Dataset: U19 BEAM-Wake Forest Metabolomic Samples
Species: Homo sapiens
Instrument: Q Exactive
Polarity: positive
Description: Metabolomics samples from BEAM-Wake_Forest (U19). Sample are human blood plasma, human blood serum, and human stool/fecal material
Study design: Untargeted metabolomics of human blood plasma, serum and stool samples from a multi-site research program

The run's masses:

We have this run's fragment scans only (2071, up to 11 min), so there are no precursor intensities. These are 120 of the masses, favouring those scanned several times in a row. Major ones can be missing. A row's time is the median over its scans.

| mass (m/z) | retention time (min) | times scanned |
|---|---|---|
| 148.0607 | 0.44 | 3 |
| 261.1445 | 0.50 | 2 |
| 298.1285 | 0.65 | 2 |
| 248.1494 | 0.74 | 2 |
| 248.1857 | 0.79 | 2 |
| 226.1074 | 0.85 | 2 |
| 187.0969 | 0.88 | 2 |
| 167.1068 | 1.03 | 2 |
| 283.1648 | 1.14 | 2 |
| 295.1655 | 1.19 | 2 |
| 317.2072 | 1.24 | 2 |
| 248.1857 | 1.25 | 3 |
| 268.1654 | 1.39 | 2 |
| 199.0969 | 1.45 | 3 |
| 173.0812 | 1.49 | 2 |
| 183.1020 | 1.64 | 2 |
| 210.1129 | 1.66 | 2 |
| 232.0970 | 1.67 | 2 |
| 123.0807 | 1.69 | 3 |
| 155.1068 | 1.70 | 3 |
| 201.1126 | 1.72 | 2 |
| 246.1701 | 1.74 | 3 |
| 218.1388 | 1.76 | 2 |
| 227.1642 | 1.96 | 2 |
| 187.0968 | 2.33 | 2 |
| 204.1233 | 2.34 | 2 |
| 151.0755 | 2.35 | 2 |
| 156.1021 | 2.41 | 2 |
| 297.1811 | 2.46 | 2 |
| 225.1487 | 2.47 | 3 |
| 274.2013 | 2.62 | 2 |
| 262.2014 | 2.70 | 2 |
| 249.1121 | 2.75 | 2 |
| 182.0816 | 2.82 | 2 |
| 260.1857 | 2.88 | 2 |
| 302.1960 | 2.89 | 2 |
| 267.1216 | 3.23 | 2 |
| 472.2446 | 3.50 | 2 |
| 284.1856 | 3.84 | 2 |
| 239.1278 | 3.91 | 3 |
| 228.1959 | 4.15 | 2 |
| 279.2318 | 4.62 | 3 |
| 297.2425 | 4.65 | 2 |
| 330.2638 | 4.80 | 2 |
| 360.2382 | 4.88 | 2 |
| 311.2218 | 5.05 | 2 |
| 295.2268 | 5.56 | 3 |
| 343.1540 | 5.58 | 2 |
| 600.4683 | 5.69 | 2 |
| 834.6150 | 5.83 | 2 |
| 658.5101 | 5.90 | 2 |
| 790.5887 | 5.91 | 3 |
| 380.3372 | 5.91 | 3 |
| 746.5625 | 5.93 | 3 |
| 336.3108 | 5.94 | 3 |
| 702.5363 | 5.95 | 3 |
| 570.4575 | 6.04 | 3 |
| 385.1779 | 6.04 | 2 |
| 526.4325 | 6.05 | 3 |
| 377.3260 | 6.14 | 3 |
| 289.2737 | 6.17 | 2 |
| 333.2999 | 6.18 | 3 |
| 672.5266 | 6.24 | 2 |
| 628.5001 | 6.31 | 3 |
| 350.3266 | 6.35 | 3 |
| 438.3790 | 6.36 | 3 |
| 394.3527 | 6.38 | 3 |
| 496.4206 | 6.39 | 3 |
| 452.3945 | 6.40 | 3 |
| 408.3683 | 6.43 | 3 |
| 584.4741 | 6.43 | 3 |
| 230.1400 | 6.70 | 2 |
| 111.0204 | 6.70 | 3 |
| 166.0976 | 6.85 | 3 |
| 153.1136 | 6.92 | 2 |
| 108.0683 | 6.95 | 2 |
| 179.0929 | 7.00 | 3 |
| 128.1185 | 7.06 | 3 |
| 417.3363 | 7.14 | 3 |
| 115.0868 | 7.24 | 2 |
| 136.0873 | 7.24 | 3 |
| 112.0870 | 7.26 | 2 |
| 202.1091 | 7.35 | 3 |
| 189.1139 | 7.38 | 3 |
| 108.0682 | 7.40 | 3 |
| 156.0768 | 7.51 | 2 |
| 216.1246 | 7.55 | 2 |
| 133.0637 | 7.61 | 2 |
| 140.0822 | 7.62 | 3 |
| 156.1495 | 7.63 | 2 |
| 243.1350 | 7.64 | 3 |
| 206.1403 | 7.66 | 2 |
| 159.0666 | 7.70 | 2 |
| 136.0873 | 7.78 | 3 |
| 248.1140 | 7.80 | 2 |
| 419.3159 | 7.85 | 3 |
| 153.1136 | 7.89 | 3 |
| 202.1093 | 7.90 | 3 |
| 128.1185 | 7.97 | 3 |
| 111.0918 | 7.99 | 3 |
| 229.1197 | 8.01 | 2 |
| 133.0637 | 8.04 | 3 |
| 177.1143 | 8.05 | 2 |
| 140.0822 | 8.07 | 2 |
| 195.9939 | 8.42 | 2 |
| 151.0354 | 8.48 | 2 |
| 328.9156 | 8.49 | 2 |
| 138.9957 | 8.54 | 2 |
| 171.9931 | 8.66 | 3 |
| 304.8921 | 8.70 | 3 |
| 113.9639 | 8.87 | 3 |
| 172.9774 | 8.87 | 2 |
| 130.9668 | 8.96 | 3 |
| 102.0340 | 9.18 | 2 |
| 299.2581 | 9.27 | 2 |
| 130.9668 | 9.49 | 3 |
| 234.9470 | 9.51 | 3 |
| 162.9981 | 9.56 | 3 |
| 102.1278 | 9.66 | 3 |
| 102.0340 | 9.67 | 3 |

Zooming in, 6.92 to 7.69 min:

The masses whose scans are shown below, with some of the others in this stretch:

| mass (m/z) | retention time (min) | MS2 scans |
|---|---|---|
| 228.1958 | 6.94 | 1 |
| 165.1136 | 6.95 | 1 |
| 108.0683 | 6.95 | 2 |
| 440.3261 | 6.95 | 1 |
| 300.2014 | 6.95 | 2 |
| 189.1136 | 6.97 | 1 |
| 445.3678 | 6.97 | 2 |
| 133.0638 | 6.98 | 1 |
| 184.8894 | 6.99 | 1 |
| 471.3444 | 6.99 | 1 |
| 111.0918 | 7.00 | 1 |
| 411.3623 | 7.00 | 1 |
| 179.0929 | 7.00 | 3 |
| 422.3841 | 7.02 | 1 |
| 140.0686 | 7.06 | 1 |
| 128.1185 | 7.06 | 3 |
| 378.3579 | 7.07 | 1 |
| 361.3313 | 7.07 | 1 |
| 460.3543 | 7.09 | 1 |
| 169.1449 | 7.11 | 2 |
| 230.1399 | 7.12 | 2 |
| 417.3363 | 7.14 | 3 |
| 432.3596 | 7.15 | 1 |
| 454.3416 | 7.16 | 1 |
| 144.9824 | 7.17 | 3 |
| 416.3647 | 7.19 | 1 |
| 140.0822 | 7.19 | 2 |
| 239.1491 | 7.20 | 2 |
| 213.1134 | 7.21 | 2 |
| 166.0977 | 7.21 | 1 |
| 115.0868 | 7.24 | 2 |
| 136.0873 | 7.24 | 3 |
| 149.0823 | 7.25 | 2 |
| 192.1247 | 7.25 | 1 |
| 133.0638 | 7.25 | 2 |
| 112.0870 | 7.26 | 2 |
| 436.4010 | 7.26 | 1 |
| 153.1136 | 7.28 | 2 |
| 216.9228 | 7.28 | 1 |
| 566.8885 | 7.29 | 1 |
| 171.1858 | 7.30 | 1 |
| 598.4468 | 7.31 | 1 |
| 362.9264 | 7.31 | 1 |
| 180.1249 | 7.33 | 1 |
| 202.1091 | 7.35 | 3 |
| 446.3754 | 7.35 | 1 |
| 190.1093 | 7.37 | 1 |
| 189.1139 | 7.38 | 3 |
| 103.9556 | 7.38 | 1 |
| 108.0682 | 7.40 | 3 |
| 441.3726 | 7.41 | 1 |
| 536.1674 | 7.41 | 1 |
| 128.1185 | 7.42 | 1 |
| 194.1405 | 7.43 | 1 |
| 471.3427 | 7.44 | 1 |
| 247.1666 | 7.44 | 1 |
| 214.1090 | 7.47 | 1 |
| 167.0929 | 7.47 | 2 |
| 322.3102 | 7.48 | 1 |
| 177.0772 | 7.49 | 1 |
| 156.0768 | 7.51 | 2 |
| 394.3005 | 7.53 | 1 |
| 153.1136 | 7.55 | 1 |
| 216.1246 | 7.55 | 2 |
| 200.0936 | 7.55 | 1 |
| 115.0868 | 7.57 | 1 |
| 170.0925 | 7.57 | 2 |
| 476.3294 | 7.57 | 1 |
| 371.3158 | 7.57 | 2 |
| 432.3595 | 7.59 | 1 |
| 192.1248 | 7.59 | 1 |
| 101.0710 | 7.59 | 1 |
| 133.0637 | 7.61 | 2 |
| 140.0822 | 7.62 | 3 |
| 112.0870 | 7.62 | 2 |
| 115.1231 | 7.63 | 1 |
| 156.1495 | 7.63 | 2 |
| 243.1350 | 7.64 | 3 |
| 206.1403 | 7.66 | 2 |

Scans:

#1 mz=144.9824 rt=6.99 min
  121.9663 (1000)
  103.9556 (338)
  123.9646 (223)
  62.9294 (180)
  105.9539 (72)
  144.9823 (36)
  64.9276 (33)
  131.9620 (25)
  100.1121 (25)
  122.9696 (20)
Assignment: Reads as inorganic or metal-containing ion. Estimated probability 0.80.

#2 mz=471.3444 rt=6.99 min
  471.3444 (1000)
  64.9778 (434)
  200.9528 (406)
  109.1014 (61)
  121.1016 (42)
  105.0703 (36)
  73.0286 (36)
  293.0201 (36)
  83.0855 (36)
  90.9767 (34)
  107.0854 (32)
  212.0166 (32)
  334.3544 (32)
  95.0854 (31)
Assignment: Composition C28H48NaO4+; not identified further. This ion alone may not settle the call.

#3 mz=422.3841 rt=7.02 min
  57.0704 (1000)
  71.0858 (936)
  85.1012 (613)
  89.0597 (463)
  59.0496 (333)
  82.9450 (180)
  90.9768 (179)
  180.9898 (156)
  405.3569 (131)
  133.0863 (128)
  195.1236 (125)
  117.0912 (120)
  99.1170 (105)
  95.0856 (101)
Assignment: Tentatively 2-[2-[2-(2-pentadecoxyethoxy)ethoxy]ethoxy]ethanol, CCCCCCCCCCCCCCCOCCOCCOCCOCCO or a related isomer (C23H48O5, [M+NH4]+). Estimated probability 0.52. Class: Organooxygen compounds.
Peaks: m/z 57.0704 C4H9+; m/z 59.0496 C3H7O+; m/z 71.0858 C5H11+; m/z 85.1012 C6H13+; m/z 95.0856 C7H11+; m/z 99.1170 C7H15+; m/z 117.0912 C6H13O2+; m/z 195.1236 C8H19O5+; m/z 405.3569 C23H49O5+
Chance of each structure for C23H48O5 [M+NH4]+: 2-[2-[2-(2-pentadecoxyethoxy)ethoxy]ethoxy]ethanol, CCCCCCCCCCCCCCCOCCOCCOCCOCCO (0.38); none of these (0.62)

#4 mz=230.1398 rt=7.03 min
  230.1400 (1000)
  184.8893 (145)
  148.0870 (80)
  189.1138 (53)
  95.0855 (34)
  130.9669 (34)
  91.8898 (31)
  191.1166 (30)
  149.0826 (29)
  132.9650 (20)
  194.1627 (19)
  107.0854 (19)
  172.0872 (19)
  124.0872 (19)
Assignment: Ion formula probably C12H16N5+. A better scan would help confirm this.

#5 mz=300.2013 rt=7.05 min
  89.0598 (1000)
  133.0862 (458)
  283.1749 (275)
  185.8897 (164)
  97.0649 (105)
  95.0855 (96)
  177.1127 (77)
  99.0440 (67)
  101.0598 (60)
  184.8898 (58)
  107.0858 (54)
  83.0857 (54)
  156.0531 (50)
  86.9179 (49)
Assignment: Likely Hexaethylene glycol, OCCOCCOCCOCCOCCOCCO (C12H26O7, [M+NH4]+). Estimated probability 0.76.
Peaks: m/z 83.0857 C6H11+; m/z 89.0598 C4H9O2+ (piece *CCOCCO); m/z 95.0855 C7H11+; m/z 97.0649 C6H9O+; m/z 99.0440 C5H7O2+; m/z 101.0598 C5H9O2+; m/z 107.0858 C8H11+; m/z 133.0862 C6H13O3+ (piece *CCOCCOCCO); m/z 283.1749 C12H27O7+
Chance of each structure for C12H26O7 [M+NH4]+: Hexaethylene glycol, OCCOCCOCCOCCOCCOCCO (0.76); none of these (0.24)

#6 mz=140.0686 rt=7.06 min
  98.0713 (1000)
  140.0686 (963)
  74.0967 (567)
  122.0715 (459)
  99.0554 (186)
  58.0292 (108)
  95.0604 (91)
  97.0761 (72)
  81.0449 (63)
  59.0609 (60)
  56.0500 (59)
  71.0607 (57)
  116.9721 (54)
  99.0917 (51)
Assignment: Fragments with one fitting formula: 99.0554 C4H7N2O+, 98.0713 C4H8N3+, 95.0604 C5H7N2+, 81.0449 C4H5N2+, 71.0607 C3H7N2+, 59.0609 C2H7N2+, 58.0292 C2H4NO+, 56.0500 C3H6N+.

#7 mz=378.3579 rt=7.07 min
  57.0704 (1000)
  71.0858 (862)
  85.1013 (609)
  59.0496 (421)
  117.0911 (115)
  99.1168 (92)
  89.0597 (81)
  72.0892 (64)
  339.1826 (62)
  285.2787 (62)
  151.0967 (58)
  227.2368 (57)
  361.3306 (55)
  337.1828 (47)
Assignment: Tentatively 1-[1-(1-dodecoxypropan-2-yloxy)propan-2-yloxy]propan-2-ol, CCCCCCCCCCCCOCC(C)OCC(C)OCC(C)O or a related isomer (C21H44O4, [M+NH4]+). Estimated probability 0.69. Class: Organooxygen compounds.
Peaks: m/z 57.0704 C4H9+; m/z 59.0496 C3H7O+; m/z 71.0858 C5H11+; m/z 85.1013 C6H13+; m/z 99.1168 C7H15+; m/z 117.0911 C6H13O2+; m/z 151.0967 C6H15O4+; m/z 285.2787 C18H37O2+; m/z 361.3306 C21H45O4+

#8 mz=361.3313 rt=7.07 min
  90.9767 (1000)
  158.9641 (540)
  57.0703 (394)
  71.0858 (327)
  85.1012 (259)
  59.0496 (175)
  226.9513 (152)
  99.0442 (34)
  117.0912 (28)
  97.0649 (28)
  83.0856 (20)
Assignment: Comes out with scan 7, and the two masses fit one molecule, C21H44O4, as [M+NH4]+ there and [M+H]+ here. The ion is then C21H45O4+.

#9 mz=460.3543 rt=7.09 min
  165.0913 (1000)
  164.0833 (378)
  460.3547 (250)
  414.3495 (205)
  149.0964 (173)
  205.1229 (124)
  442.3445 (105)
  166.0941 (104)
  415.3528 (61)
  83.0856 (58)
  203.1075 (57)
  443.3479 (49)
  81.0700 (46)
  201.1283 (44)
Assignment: Formula candidates: C27H46N3O3+ 0.70; C25H51NO4P+ 0.29. Top candidate: [M+H]+ of C27H45N3O3. Assuming C27H46N3O3+: peaks explained: 442.3445 C27H44N3O2+, 414.3495 C26H44N3O+, 205.1229 C13H17O2+, 203.1075 C13H15O2+, 201.1283 C14H17O+, 165.0913 C10H13O2+, 149.0964 C10H13O+, 83.0856 C6H11+, 81.0700 C6H9+. Neutral losses: H2O to 442.3445, CH2O2 to 414.3495.

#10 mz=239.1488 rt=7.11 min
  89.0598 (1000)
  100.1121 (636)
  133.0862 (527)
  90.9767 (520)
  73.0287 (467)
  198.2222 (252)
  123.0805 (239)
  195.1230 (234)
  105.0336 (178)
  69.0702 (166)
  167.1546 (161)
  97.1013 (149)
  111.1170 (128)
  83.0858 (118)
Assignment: Likely pentaethylene glycol, OCCOCCOCCOCCOCCO (C10H22O6, [M+H]+). Estimated probability 0.83. Class: Organooxygen compounds.
Peaks: m/z 69.0702 C5H9+; m/z 73.0287 C3H5O2+; m/z 83.0858 C6H11+; m/z 89.0598 C4H9O2+ (piece *CCOCCO); m/z 97.1013 C7H13+; m/z 105.0336 C7H5O+; m/z 111.1170 C8H15+; m/z 123.0805 C8H11O+; m/z 133.0862 C6H13O3+ (piece *CCOCCOCCO); m/z 195.1230 C8H19O5+
Chance of each structure for C10H22O6 [M+H]+: pentaethylene glycol, OCCOCCOCCOCCOCCO (0.83); none of these (0.17)

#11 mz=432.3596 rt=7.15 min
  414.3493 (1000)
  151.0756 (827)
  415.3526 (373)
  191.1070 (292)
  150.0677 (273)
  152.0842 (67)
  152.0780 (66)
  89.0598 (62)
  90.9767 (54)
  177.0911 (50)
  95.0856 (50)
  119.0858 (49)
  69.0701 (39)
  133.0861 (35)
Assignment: Neutral losses: H2O to 414.3493. Fragments with one fitting formula: 151.0756 C9H11O2+, 89.0598 C4H9O2+.

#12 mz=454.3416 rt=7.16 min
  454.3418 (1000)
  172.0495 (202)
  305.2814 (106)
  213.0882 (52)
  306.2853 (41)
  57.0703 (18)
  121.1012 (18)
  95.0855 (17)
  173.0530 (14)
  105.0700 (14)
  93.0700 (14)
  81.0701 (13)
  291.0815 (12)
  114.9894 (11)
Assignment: Fragments with one fitting formula: 121.1012 C9H13+, 105.0700 C8H9+, 95.0855 C7H11+, 93.0700 C7H9+, 81.0701 C6H9+, 57.0703 C4H9+.

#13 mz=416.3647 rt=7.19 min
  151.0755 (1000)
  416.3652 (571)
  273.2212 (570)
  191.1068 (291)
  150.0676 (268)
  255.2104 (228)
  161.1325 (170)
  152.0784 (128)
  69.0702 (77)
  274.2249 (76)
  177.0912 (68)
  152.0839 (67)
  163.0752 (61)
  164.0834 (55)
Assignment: Fragments with one fitting formula: 161.1325 C12H17+, 69.0702 C5H9+.

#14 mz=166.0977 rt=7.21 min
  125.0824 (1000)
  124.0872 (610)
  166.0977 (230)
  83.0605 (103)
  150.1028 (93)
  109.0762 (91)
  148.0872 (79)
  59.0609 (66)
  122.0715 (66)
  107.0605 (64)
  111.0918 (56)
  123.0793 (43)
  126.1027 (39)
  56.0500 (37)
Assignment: Composition C8H12N3O+; not identified further. A better scan would help confirm this.

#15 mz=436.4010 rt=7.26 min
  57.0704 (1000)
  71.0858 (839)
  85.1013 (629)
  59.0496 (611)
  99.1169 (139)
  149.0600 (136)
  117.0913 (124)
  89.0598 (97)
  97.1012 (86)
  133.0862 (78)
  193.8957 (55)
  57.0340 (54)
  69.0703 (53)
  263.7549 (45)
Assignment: Tentatively CCCCCCCCCCCCOCC(C)OCC(C)OCC(C)OCC(C)O or a related isomer (C24H50O5, [M+NH4]+). Estimated probability 0.56. Class: Organooxygen compounds.
Peaks: m/z 57.0340 C3H5O+; m/z 57.0704 C4H9+; m/z 59.0496 C3H7O+; m/z 69.0703 C5H9+; m/z 71.0858 C5H11+; m/z 85.1013 C6H13+; m/z 97.1012 C7H13+; m/z 99.1169 C7H15+; m/z 117.0913 C6H13O2+

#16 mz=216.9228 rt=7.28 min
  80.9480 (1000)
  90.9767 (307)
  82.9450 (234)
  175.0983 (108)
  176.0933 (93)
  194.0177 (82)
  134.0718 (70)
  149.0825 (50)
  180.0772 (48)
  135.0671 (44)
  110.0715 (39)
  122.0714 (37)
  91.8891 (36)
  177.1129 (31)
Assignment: Reads as inorganic or metal-containing ion. Estimated probability 0.80.

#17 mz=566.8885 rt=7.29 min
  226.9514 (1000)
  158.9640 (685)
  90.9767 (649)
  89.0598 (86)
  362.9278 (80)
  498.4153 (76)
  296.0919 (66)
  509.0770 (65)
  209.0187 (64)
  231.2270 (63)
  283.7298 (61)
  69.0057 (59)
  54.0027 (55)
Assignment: Reads as salt cluster ion. Estimated probability 0.80.

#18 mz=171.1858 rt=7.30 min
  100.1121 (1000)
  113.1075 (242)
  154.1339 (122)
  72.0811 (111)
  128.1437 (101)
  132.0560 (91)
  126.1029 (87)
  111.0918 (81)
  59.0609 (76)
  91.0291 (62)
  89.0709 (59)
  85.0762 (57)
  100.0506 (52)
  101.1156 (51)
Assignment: Ion C10H23N2+, likely [M+H]+ of C10H22N2; structure open. Estimated probability 0.78.
Peaks: m/z 59.0609 C2H7N2+; m/z 72.0811 C4H10N+; m/z 85.0762 C4H9N2+; m/z 100.1121 C6H14N+; m/z 113.1075 C6H13N2+; m/z 128.1437 C8H18N+

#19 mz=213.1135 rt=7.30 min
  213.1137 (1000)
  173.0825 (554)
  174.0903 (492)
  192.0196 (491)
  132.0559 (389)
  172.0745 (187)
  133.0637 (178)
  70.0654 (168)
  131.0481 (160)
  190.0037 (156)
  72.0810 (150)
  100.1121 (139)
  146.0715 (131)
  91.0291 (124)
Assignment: Ion C12H13N4+, likely [M+H]+ of C12H12N4; structure open. A better scan would help confirm this. Estimated probability 0.76.
Peaks: m/z 70.0654 C4H8N+; m/z 91.0291 C5H3N2+; m/z 131.0481 C7H5N3+•; m/z 132.0559 C7H6N3+; m/z 133.0637 C7H7N3+•; m/z 146.0715 C8H8N3+; m/z 172.0745 C9H8N4+•; m/z 173.0825 C9H9N4+; m/z 174.0903 C9H10N4+•; m/z 213.1137 precursor

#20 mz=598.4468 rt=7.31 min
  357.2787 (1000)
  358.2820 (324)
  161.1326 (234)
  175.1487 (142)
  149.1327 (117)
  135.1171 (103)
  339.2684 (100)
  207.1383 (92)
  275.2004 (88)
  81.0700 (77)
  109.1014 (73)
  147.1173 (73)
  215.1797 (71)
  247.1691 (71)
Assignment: Ion C37H60NO5+, likely [M+NH4]+ of C37H56O5; structure open. Estimated probability 0.74.
Peaks: m/z 81.0700 C6H9+; m/z 109.1014 C8H13+; m/z 135.1171 C10H15+; m/z 147.1173 C11H15+; m/z 149.1327 C11H17+; m/z 161.1326 C12H17+; m/z 175.1487 C13H19+; m/z 207.1383 C13H19O2+; m/z 215.1797 C16H23+; m/z 247.1691 C16H23O2+; m/z 275.2004 C18H27O2+; m/z 339.2684 C24H35O+; m/z 357.2787 C24H37O2+

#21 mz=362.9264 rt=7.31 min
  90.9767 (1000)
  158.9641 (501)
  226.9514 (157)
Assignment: Reads as salt cluster ion. Estimated probability 0.94.

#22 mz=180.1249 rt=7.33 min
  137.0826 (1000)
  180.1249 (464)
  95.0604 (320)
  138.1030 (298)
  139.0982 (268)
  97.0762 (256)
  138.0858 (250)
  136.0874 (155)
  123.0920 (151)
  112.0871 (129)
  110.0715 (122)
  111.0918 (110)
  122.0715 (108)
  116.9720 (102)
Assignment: Ion formula probably C8H14N5+. Estimated probability 0.58.
Peaks: m/z 95.0604 C5H7N2+; m/z 97.0762 C5H9N2+; m/z 110.0715 C5H8N3+; m/z 111.0918 C6H11N2+; m/z 112.0871 C5H10N3+; m/z 122.0715 C6H8N3+; m/z 123.0920 C7H11N2+; m/z 136.0874 C7H10N3+; m/z 137.0826 C6H9N4+; m/z 138.1030 C7H12N3+; m/z 139.0982 C6H11N4+; m/z 180.1249 precursor

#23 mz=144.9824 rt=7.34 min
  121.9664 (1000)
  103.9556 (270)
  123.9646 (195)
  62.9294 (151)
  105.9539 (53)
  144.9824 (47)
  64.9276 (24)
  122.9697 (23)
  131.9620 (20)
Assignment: Reads as inorganic or metal-containing ion. Estimated probability 0.80.

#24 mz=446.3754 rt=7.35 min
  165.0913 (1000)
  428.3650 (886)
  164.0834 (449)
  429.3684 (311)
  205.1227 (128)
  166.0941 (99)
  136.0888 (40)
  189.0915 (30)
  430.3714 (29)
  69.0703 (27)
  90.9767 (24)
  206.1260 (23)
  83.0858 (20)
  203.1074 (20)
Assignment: Formula candidates: C27H48N3O2+ 0.58. Top candidate: [M+H]+ of C27H47N3O2. Assuming C27H48N3O2+: fragment formulas: 428.3650 C27H46N3O+, 205.1227 C13H17O2+, 165.0913 C10H13O2+. Neutral losses: H2O to 428.3650.

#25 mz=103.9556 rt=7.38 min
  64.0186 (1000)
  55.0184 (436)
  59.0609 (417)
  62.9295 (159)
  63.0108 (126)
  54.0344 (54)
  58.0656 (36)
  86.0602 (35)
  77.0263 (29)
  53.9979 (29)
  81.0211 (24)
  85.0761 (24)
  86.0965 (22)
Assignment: Unknown.

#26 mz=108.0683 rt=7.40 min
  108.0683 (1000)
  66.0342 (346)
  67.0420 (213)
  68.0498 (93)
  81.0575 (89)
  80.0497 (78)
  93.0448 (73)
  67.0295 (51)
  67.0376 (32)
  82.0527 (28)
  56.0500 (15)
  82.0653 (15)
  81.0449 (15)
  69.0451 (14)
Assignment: Neutral losses: HCN to 81.0575. Fragments with one fitting formula: 93.0448 C5H5N2+, 80.0497 C5H6N+, 68.0498 C4H6N+, 67.0295 C3H3N2+, 66.0342 C4H4N+.

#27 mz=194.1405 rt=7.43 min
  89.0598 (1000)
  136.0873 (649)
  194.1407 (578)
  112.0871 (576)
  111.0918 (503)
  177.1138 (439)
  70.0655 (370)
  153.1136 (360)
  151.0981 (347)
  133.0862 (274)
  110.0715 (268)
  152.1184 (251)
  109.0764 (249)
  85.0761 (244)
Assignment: Composition C9H16N5+; not identified further. A better scan would help confirm this. Estimated probability 0.92.
Peaks: m/z 70.0655 C4H8N+; m/z 85.0761 C4H9N2+; m/z 109.0764 C6H9N2+; m/z 110.0715 C5H8N3+; m/z 111.0918 C6H11N2+; m/z 112.0871 C5H10N3+; m/z 136.0873 C7H10N3+; m/z 151.0981 C7H11N4+; m/z 152.1184 C8H14N3+; m/z 153.1136 C7H13N4+; m/z 194.1407 precursor

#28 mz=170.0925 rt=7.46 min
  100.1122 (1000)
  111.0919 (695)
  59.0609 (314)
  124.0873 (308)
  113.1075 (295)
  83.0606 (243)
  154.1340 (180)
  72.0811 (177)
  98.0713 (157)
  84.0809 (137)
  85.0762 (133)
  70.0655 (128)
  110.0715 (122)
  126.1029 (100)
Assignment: Ion C7H12N3O2+, likely [M+H]+ of C7H11N3O2; structure open. Estimated probability 0.79.
Peaks: m/z 59.0609 C2H7N2+; m/z 70.0655 C4H8N+; m/z 72.0811 C4H10N+; m/z 83.0606 C4H7N2+; m/z 84.0809 C5H10N+; m/z 85.0762 C4H9N2+; m/z 98.0713 C4H8N3+; m/z 110.0715 C5H8N3+; m/z 111.0919 C6H11N2+; m/z 124.0873 C6H10N3+; m/z 126.1029 C6H12N3+
Chance of each structure: 1-Methyl-L-histidine, Cn1cnc(CC(N)C(=O)O)c1 as [M+H]+ (0.06); 3-methylhistidine, C[n+]1c[nH]cc1CC(N)C(=O)O as [M+H]+ (0.06); 2-(1H-imidazol-5-ylmethylamino)propanoic acid, CC(NCc1cnc[nH]1)C(=O)O as [M+H]+ (0.04); none of these (0.84)

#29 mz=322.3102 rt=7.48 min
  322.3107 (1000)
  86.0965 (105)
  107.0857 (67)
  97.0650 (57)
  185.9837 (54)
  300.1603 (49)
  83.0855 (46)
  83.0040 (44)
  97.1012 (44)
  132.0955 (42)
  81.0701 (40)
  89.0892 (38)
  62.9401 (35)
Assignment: Ion formula probably C21H40NO+. Estimated probability 0.79.
Peaks: m/z 81.0701 C6H9+; m/z 83.0855 C6H11+; m/z 86.0965 C5H12N+; m/z 97.0650 C6H9O+; m/z 97.1012 C7H13+; m/z 107.0857 C8H11+; m/z 322.3107 precursor
Chance of each structure for C21H39NO [M+H]+: N-cyclopropyloctadec-9-enamide, CCCCCCCCC=CCCCCCCCC(=O)NC1CC1 (0.06); N-propan-2-yloctadeca-9,12-dienamide, CCCCCC=CCC=CCCCCCCCC(=O)NC(C)C (0.06); none of these (0.88)

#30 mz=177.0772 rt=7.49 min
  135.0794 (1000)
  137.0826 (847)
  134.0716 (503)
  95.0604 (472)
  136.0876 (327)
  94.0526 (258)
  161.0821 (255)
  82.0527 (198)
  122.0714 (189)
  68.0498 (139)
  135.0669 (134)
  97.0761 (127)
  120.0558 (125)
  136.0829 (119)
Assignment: Ion formula probably C8H9N4O+. Estimated probability 0.85.
Peaks: m/z 68.0498 C4H6N+; m/z 94.0526 C5H6N2+•; m/z 95.0604 C5H7N2+; m/z 120.0558 C6H6N3+; m/z 122.0714 C6H8N3+; m/z 134.0716 C7H8N3+; m/z 135.0669 C6H7N4+; m/z 135.0794 C7H9N3+•

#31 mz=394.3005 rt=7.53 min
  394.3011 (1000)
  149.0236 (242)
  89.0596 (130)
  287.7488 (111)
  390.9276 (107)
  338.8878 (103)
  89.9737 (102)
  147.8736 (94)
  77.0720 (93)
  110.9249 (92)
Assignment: Ion formula probably C22H42NaO4+. What was isolated is the M+1 isotope of that ion.

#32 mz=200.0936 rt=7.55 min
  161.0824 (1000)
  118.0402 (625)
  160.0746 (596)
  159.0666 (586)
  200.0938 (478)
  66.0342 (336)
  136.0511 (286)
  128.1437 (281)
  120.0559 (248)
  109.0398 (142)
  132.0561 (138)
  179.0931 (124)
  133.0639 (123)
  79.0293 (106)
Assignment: Ion formula probably C10H10N5+. A better scan would help confirm this. Estimated probability 0.73.
Peaks: m/z 66.0342 C4H4N+; m/z 79.0293 C4H3N2+; m/z 118.0402 C6H4N3+; m/z 120.0559 C6H6N3+; m/z 132.0561 C7H6N3+; m/z 133.0639 C7H7N3+•; m/z 159.0666 C8H7N4+; m/z 160.0746 C8H8N4+•; m/z 161.0824 C8H9N4+; m/z 200.0938 precursor

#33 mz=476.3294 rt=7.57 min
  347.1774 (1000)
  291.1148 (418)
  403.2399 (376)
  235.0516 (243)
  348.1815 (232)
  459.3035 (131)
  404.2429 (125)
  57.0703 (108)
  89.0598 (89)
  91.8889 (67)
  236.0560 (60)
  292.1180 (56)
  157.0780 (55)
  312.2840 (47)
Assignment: Tentatively bis(2,4-ditert-butylphenyl) hydrogen phosphite, CC(C)(C)c1ccc(OP(O)Oc2ccc(C(C)(C)C)cc2C(C)(C)C)c(C(C)(C)C)c1 (C28H43O3P, [M+NH4]+). Estimated probability 0.58. Class: Benzene and substituted derivatives.
Peaks: m/z 57.0703 C4H9+; m/z 235.0516 C12H12O3P+; m/z 291.1148 C16H20O3P+; m/z 347.1774 C20H28O3P+; m/z 403.2399 C24H36O3P+; m/z 459.3035 C28H44O3P+
Chance of each structure for C28H43O3P [M+NH4]+: bis(2,4-ditert-butylphenyl) hydrogen phosphite, CC(C)(C)c1ccc(OP(O)Oc2ccc(C(C)(C)C)cc2C(C)(C)C)c(C(C)(C)C)c1 (0.58); none of these (0.42)

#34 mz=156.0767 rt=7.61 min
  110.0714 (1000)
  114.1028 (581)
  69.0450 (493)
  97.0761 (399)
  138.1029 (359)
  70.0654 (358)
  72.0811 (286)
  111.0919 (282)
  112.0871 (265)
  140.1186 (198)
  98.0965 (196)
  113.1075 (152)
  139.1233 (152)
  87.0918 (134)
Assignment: Tentatively histidine, NC(Cc1c[nH]cn1)C(=O)O (C6H9N3O2, [M+H]+). Estimated probability 0.63.
Peaks: m/z 69.0450 C3H5N2+; m/z 70.0654 C4H8N+; m/z 72.0811 C4H10N+; m/z 97.0761 C5H9N2+; m/z 110.0714 C5H8N3+; m/z 112.0871 C5H10N3+
Chance of each structure for C6H9N3O2 [M+H]+: histidine, NC(Cc1c[nH]cn1)C(=O)O (0.63); none of these (0.37)

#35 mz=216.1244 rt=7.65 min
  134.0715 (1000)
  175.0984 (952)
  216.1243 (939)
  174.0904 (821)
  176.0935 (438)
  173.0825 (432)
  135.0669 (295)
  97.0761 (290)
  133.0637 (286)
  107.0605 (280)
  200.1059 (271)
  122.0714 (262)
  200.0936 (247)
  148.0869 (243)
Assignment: Composition C11H14N5+; not identified further. A better scan would help confirm this. Estimated probability 0.94.
Peaks: m/z 97.0761 C5H9N2+; m/z 107.0605 C6H7N2+; m/z 122.0714 C6H8N3+; m/z 133.0637 C7H7N3+•; m/z 134.0715 C7H8N3+; m/z 135.0669 C6H7N4+; m/z 148.0869 C8H10N3+; m/z 173.0825 C9H9N4+; m/z 174.0904 C9H10N4+•; m/z 175.0984 C9H11N4+; m/z 176.0935 C8H10N5+; m/z 200.0936 C10H10N5+; m/z 200.1059 C11H12N4+•; m/z 216.1243 precursor

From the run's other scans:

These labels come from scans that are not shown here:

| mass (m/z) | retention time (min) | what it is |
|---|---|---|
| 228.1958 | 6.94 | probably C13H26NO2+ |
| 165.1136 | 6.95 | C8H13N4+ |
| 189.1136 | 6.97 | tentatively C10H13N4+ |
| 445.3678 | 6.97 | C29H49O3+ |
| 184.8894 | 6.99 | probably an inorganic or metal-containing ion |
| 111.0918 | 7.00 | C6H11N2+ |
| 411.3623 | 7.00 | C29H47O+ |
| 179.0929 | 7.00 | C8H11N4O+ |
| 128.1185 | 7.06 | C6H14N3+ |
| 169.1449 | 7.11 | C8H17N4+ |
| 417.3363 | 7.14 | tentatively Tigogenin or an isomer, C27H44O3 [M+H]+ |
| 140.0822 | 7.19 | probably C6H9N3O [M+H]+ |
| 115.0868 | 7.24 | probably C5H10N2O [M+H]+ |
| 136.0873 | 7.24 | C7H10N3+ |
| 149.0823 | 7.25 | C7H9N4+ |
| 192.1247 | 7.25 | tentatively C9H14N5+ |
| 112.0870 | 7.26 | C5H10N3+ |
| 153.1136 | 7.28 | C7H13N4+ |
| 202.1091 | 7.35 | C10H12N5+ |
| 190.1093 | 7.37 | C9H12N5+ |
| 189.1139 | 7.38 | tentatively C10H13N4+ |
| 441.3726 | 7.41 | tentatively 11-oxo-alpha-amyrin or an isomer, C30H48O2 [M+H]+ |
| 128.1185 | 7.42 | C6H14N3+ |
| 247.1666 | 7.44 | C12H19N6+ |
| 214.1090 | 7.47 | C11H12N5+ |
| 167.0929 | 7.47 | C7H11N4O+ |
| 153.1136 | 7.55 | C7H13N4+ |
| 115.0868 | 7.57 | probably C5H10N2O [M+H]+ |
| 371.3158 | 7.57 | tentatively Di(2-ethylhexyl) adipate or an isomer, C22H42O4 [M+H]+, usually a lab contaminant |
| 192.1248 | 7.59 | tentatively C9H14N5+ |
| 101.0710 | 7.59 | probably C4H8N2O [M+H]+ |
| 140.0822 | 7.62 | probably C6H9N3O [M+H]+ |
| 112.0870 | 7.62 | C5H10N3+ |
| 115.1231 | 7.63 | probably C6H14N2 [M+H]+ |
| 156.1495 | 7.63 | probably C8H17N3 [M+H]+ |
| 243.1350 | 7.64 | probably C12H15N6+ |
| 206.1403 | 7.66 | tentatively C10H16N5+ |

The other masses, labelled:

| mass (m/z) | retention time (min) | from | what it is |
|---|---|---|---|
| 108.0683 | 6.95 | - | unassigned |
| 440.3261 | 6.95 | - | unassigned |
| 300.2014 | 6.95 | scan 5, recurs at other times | likely Hexaethylene glycol, C12H26O7 [M+NH4]+, usually a lab contaminant (perhaps background, or a peak's tail) |
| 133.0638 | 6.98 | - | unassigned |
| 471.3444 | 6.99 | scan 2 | probably C28H48NaO4+ |
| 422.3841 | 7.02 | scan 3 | tentatively 2-[2-[2-(2-pentadecoxyethoxy)ethoxy]ethoxy]ethanol or an isomer, C23H48O5 [M+NH4]+, usually a lab contaminant |
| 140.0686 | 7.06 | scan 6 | unassigned |
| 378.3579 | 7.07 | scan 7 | tentatively 1-[1-(1-dodecoxypropan-2-yloxy)propan-2-yloxy]propan-2-ol or an isomer, C21H44O4 [M+NH4]+, usually a lab contaminant |
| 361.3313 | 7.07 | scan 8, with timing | probably [M+H]+ of the molecule that gives 378.3579 (C21H44O4), usually a lab contaminant |
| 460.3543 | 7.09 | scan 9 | unassigned |
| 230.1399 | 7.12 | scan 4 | tentatively C12H16N5+ |
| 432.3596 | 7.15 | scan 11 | unassigned |
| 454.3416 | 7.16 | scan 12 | unassigned |
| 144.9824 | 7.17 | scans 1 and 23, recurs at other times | probably an inorganic or metal-containing ion (perhaps background, or a peak's tail) |
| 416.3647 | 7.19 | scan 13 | unassigned |
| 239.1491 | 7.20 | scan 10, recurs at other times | likely pentaethylene glycol, C10H22O6 [M+H]+, usually a lab contaminant (perhaps background, or a peak's tail) |
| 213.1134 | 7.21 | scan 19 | probably C12H12N4 [M+H]+ |
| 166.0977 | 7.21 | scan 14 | probably C8H12N3O+ |
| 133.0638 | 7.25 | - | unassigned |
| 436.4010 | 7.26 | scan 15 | tentatively CCCCCCCCCCCCOCC(C)OCC(C)OCC(C)OCC(C)O or an isomer, C24H50O5 [M+NH4]+, usually a lab contaminant |
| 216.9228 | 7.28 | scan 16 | probably an inorganic or metal-containing ion |
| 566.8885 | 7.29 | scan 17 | probably a salt cluster ion |
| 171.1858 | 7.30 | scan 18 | probably C10H22N2 [M+H]+ |
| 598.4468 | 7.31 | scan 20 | probably C37H56O5 [M+NH4]+ |
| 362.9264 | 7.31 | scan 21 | probably a salt cluster ion |
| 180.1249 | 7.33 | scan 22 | tentatively C8H14N5+ |
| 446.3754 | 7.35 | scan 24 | unassigned |
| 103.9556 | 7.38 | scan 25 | unassigned |
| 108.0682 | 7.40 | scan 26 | unassigned |
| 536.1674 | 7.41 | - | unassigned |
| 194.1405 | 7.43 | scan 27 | probably C9H16N5+ |
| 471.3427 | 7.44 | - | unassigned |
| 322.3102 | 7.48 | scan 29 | tentatively C21H40NO+ |
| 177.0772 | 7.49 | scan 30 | tentatively C8H9N4O+ |
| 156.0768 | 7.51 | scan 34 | tentatively histidine, C6H9N3O2 [M+H]+ |
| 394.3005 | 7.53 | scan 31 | perhaps an isotope peak of C22H42NaO4+ |
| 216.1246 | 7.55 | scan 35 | probably C11H14N5+ |
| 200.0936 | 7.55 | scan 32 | tentatively C10H10N5+ |
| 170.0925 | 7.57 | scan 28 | probably C7H11N3O2 [M+H]+ |
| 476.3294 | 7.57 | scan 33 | tentatively bis(2,4-ditert-butylphenyl) hydrogen phosphite, C28H43O3P [M+NH4]+, usually a lab contaminant |
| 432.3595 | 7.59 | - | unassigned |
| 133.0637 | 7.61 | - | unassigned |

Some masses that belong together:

- At 7.07 min, 2 masses probably come from one molecule, tentatively 1-[1-(1-dodecoxypropan-2-yloxy)propan-2-yloxy]propan-2-ol or an isomer (C21H44O4), usually a lab contaminant: 378.3579 [M+NH4]+ and 361.3313 [M+H]+.